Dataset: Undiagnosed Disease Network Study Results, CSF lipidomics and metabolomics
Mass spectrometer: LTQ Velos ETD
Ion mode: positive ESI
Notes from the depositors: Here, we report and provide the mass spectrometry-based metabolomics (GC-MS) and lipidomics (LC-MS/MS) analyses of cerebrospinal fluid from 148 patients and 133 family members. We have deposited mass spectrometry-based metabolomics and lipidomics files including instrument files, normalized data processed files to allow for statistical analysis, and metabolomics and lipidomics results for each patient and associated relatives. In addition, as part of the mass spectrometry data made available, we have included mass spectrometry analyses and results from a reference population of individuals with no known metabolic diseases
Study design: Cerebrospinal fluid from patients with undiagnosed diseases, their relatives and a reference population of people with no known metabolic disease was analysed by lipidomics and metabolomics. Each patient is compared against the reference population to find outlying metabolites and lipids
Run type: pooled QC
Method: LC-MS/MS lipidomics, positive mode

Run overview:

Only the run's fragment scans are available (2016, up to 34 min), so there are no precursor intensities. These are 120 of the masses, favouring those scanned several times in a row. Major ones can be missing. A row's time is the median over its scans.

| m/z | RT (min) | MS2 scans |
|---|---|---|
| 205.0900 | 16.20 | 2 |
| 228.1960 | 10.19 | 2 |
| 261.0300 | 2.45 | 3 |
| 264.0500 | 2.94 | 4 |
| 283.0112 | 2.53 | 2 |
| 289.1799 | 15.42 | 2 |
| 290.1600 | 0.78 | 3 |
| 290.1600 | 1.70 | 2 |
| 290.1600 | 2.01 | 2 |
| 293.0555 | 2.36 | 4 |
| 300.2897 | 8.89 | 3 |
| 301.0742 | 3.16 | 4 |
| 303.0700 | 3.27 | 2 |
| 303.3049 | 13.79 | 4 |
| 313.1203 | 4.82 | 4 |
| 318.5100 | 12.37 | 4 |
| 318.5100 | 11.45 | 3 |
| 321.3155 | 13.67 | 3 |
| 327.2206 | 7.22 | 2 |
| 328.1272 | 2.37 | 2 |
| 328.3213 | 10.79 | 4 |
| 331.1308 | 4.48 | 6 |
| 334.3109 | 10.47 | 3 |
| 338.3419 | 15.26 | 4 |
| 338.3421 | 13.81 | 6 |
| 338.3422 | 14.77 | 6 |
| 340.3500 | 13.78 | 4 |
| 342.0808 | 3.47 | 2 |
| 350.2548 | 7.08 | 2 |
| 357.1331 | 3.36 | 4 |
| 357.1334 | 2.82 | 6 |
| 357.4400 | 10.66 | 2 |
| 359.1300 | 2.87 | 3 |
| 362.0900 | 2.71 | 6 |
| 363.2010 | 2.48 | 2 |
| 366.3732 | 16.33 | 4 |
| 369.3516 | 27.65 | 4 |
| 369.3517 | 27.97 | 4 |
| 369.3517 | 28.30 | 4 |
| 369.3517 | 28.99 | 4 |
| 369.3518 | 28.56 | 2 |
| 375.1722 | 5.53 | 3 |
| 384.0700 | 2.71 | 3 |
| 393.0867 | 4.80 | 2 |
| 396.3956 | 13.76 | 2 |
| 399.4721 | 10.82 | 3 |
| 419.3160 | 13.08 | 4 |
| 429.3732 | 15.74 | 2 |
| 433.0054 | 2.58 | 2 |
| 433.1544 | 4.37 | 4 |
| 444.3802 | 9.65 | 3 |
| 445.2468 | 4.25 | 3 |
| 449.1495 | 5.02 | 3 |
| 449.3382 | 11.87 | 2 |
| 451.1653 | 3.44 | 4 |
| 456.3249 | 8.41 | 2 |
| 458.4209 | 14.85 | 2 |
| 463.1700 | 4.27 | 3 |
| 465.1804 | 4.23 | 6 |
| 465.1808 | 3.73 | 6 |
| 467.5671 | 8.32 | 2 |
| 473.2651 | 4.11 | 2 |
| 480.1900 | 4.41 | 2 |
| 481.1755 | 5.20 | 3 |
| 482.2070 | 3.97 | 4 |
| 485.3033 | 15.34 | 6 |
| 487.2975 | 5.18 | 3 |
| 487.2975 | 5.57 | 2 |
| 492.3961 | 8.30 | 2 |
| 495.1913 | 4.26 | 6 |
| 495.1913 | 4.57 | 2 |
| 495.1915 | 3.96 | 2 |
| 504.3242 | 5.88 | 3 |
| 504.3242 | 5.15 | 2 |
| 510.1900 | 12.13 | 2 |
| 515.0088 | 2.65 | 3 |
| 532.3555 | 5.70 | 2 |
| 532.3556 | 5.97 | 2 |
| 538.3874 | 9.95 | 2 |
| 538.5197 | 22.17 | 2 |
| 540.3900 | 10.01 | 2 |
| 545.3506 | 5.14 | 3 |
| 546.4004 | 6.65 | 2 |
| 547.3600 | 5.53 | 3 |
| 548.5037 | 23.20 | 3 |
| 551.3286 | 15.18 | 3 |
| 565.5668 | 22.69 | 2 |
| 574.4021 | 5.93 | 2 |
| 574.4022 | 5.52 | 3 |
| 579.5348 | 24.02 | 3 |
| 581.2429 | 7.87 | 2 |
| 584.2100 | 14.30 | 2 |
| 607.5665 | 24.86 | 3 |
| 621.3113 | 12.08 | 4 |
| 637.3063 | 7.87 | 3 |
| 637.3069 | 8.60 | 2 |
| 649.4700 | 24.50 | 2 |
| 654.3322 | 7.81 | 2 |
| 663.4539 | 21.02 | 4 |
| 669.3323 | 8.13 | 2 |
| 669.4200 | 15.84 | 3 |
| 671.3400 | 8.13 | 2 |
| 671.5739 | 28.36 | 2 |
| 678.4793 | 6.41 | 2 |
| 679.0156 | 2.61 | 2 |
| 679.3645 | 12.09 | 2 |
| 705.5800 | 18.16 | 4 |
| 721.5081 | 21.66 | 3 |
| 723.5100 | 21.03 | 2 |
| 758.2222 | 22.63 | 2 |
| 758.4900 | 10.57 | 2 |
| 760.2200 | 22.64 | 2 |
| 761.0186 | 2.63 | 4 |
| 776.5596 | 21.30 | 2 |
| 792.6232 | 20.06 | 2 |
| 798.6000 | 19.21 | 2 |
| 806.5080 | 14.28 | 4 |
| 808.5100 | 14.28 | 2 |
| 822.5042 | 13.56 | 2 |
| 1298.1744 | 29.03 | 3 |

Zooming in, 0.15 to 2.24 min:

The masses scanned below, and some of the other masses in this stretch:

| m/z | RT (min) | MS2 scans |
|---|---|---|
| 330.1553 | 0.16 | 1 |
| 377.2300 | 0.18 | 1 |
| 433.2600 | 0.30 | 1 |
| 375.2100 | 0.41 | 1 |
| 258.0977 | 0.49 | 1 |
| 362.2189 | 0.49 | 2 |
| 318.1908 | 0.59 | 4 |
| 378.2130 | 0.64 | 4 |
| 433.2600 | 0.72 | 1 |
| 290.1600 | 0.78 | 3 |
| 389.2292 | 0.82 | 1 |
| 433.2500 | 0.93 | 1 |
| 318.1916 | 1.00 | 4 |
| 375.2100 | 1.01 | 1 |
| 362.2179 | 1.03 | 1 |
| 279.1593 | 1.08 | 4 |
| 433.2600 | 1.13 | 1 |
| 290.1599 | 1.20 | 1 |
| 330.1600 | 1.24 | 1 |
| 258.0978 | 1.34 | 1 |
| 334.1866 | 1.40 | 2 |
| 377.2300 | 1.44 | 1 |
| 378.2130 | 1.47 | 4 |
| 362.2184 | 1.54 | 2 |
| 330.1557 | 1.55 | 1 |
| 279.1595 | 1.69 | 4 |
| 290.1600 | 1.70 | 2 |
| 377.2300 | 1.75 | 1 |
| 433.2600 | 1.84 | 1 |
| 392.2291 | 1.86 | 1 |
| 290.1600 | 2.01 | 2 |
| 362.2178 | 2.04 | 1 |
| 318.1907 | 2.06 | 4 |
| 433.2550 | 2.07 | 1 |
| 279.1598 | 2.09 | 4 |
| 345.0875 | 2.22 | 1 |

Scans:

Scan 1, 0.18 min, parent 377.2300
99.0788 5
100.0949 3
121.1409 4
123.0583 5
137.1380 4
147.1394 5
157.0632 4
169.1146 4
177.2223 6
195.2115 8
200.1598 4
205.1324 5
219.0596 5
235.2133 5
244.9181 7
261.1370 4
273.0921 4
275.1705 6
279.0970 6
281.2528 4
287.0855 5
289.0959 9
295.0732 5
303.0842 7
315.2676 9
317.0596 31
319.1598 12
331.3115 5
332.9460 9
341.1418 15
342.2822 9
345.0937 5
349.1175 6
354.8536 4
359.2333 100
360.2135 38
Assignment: Best ion formula, uncertain: C20H34NaO5+. This scan alone may not settle the call. Some main peaks are unassigned, so the spectrum may be mixed.

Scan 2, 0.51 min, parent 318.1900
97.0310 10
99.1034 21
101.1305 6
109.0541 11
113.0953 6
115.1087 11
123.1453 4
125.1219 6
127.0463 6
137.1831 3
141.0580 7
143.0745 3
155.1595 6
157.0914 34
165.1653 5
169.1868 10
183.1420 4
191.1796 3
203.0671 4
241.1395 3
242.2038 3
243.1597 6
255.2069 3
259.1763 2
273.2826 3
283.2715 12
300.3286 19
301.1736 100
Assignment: Composition C15H28NO6+; not identified further. This scan alone may not settle the call. Some main peaks are unassigned, so the spectrum may be mixed.

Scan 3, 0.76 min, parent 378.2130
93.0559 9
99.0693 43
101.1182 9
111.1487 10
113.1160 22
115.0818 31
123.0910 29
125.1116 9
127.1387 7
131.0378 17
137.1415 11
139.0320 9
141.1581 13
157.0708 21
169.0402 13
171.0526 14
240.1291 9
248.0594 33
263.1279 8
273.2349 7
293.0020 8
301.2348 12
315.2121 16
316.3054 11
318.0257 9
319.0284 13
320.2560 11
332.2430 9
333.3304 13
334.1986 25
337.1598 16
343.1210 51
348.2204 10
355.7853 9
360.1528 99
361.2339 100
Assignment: Best ion formula, uncertain: C17H32NO8+. This scan alone may not settle the call. Some main peaks are unassigned, so the spectrum may be mixed.

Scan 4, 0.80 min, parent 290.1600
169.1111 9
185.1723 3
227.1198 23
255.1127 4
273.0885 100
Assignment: Composition C13H24NO6+; not identified further. This scan alone may not settle the call. Some main peaks are unassigned, so the spectrum may be mixed.

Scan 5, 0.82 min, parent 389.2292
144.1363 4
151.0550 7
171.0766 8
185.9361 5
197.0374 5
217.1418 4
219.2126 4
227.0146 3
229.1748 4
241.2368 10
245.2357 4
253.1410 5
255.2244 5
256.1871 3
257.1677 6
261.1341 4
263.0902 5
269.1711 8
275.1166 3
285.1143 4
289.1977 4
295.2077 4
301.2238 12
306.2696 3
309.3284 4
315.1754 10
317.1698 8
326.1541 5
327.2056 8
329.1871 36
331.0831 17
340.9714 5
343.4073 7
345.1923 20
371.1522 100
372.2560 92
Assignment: By mass alone: 171.0766 C7H11N2O3+, 151.0550 C12H7+. No formula scored well. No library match.

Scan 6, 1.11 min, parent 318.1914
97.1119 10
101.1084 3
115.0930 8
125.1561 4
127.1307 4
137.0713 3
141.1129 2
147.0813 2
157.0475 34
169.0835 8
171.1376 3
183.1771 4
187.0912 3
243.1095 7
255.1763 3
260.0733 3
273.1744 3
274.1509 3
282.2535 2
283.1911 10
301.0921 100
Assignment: Composition C15H28NO6+; not identified further. This scan alone may not settle the call. Some main peaks are unassigned, so the spectrum may be mixed.

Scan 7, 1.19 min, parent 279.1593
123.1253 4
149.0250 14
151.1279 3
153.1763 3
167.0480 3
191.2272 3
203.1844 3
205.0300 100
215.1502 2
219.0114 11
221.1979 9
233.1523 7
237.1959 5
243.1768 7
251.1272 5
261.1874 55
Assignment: Best ion formula, uncertain: C16H23O4+. Some main peaks are unassigned, so the spectrum may be mixed.

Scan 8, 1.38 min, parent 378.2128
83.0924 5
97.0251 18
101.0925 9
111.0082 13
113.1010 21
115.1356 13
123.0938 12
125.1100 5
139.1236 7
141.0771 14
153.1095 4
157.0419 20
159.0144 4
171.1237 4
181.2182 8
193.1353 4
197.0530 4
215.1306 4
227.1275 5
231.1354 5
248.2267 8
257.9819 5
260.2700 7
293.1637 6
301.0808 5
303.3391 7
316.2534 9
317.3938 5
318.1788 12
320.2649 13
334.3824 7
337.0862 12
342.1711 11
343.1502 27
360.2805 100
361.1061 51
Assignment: Best ion formula, uncertain: C17H32NO8+. This scan alone may not settle the call. Some main peaks are unassigned, so the spectrum may be mixed.

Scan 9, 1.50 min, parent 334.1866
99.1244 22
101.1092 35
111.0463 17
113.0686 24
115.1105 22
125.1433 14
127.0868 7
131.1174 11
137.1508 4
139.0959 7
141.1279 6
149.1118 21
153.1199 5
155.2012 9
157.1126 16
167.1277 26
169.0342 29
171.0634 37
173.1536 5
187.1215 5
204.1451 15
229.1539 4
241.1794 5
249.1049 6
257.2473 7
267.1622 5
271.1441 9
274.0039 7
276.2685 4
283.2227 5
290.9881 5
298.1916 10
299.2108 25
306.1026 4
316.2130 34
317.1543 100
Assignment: By mass alone: 141.1279 C9H17O+, 127.0868 C6H11N2O+. No formula scored well. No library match.

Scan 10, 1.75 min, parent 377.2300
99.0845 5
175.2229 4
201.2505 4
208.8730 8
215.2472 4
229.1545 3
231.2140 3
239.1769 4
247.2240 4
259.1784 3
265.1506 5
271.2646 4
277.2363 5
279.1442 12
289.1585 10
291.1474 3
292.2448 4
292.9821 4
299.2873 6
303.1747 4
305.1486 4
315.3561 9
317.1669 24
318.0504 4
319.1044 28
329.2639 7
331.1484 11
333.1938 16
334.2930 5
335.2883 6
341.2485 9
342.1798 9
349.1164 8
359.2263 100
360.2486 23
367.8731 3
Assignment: Best ion formula, uncertain: C20H34NaO5+. Some main peaks are unassigned, so the spectrum may be mixed.

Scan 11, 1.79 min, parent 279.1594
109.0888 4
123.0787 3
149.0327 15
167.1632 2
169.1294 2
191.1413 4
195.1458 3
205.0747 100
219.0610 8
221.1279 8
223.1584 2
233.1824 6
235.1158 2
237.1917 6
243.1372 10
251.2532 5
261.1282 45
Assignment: Composition C16H23O4+; not identified further. This scan alone may not settle the call. Some main peaks are unassigned, so the spectrum may be mixed.

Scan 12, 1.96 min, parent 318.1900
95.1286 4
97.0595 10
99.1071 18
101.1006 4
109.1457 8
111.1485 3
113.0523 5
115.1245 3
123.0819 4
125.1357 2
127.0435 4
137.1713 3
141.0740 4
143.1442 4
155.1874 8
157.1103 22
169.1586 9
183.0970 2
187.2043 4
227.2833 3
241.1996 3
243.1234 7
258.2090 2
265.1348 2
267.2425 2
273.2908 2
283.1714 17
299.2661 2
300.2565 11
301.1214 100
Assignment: Composition C15H28NO6+; not identified further. This scan alone may not settle the call. Some main peaks are unassigned, so the spectrum may be mixed.

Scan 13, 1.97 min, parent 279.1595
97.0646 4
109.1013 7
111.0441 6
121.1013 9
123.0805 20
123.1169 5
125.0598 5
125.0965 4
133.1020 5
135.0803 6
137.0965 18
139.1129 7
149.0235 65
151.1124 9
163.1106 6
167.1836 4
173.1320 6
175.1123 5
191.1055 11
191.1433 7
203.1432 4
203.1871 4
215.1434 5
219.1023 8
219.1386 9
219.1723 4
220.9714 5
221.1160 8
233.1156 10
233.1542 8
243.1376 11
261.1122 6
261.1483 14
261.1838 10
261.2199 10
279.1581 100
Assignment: Likely formula C16H22O4 ([M+H]+, ion C16H23O4+). Estimated probability 0.91. Likely class: Benzene and substituted derivatives.
Peak formulas, by exact mass: 97.0646 C6H9O+; 109.1013 C8H13+; 111.0441 C6H7O2+; 121.1013 C9H13+; 123.0805 C8H11O+; 123.1169 C9H15+; 125.0598 C7H9O2+; 125.0965 C8H13O+; 133.1020 C10H13+; 135.0803 C9H11O+; 137.0965 C9H13O+; 139.1129 C9H15O+; 149.0235 C8H5O3+; 151.1124 C10H15O+; 173.1320 C13H17+; 175.1123 C12H15O+; 191.1433 C13H19O+ (C3H4O3 lost); 203.1432 C14H19O+ (C2H4O3 lost); 215.1434 C15H19O+ (CH2O2 + H2O lost); 219.1023 C13H15O3+ (C3H8O lost); 219.1386 C14H19O2+ (C2H4O2 lost); 233.1542 C15H21O2+ (CH2O2 lost); 243.1376 C16H19O2+ (2 H2O lost); 261.1483 C16H21O3+ (H2O lost); 279.1581 C16H23O4+ precursor

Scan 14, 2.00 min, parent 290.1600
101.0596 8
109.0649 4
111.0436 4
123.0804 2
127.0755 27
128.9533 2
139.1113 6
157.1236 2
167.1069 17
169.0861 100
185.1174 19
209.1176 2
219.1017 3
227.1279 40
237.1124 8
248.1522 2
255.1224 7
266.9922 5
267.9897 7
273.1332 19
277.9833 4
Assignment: Composition C13H24NO6+; not identified further. Estimated probability 0.99.
Peak formulas, by exact mass: 101.0596 C5H9O2+; 109.0649 C7H9O+; 111.0436 C6H7O2+; 127.0755 C7H11O2+; 139.1113 C9H15O+; 167.1069 C10H15O2+; 169.0861 C9H13O3+; 185.1174 C10H17O3+; 227.1279 C12H19O4+ (CH5NO2 lost); 237.1124 C13H17O4+ (2 H2O + NH3 lost); 255.1224 C13H19O5+ (H2O + NH3 lost); 273.1332 C13H21O6+ (NH3 lost)

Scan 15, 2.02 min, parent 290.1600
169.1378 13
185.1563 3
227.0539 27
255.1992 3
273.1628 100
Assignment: Composition C13H24NO6+; not identified further. This scan alone may not settle the call. Some main peaks are unassigned, so the spectrum may be mixed.

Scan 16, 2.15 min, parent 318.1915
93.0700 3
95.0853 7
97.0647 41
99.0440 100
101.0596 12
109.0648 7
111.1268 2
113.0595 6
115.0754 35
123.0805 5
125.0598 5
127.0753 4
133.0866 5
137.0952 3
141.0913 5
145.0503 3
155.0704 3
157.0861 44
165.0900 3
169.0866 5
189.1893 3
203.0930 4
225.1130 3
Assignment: Likely formula C15H24O6 ([M+NH4]+, ion C15H28NO6+). Estimated probability 0.93.
Peak formulas, by exact mass: 95.0853 C7H11+; 97.0647 C6H9O+; 99.0440 C5H7O2+; 101.0596 C5H9O2+; 109.0648 C7H9O+; 113.0595 C6H9O2+; 115.0754 C6H11O2+; 123.0805 C8H11O+; 125.0598 C7H9O2+; 133.0866 C6H13O3+; 141.0913 C8H13O2+; 157.0861 C8H13O3+; 169.0866 C9H13O3+

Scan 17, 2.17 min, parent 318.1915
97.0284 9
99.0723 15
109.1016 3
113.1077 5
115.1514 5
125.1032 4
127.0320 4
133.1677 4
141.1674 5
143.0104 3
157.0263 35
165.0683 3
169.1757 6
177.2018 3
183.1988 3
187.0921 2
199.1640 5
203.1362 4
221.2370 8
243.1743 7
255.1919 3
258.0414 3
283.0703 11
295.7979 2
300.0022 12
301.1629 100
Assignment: Composition C15H28NO6+; not identified further. This scan alone may not settle the call.

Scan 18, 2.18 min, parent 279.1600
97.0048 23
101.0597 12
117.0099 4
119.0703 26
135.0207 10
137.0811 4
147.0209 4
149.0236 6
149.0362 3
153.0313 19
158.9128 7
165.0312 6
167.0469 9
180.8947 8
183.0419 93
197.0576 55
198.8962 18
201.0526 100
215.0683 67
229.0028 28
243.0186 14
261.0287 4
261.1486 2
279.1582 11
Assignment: Composition C16H23O4+; not identified further. This scan alone may not settle the call. Some main peaks are unassigned, so the spectrum may be mixed.

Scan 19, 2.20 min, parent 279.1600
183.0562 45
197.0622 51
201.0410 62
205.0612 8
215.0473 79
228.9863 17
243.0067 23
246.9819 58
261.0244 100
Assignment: Best ion formula, uncertain: C16H23O4+. This scan alone may not settle the call. Some main peaks are unassigned, so the spectrum may be mixed.

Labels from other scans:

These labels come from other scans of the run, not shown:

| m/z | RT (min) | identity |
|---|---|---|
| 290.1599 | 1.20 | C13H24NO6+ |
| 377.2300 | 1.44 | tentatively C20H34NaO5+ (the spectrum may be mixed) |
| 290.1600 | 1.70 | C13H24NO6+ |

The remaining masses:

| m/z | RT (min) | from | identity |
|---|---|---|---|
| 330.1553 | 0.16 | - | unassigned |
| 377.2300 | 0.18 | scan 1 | tentatively C20H34NaO5+ (the spectrum may be mixed) |
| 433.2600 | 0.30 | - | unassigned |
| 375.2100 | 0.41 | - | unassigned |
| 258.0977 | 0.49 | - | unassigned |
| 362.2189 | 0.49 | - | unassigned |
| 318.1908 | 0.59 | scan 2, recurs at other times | probably C15H28NO6+ (the spectrum may be mixed) (perhaps background, or a peak's tail) |
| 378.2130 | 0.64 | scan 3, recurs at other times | tentatively C17H32NO8+ (the spectrum may be mixed) (perhaps background, or a peak's tail) |
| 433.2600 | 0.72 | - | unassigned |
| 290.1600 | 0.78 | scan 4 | probably C13H24NO6+ (the spectrum may be mixed) |
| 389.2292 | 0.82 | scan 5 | unassigned |
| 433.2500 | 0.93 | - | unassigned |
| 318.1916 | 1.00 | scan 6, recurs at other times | probably C15H28NO6+ (the spectrum may be mixed) (perhaps background, or a peak's tail) |
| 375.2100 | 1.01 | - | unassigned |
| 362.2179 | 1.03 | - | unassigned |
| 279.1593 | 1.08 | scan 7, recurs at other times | tentatively C16H23O4+ (the spectrum may be mixed) (perhaps background, or a peak's tail) |
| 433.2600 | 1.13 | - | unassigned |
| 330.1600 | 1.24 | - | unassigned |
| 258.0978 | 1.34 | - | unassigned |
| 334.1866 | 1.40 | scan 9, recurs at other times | unassigned (perhaps background, or a peak's tail) |
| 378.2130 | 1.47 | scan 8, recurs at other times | tentatively C17H32NO8+ (the spectrum may be mixed) (perhaps background, or a peak's tail) |
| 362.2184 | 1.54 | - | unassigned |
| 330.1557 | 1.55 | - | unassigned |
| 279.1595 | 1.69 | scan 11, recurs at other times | probably C16H23O4+ (the spectrum may be mixed) (perhaps background, or a peak's tail) |
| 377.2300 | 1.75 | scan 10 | tentatively C20H34NaO5+ (the spectrum may be mixed) |
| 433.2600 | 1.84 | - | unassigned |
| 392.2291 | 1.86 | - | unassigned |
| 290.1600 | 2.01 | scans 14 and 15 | C13H24NO6+ |
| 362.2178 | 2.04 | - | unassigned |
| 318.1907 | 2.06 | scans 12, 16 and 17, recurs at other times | probably C15H24O6 [M+NH4]+ (perhaps background, or a peak's tail) |
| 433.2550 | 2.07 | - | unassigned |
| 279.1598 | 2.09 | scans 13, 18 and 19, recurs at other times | probably C16H22O4 [M+H]+ (perhaps background, or a peak's tail) |
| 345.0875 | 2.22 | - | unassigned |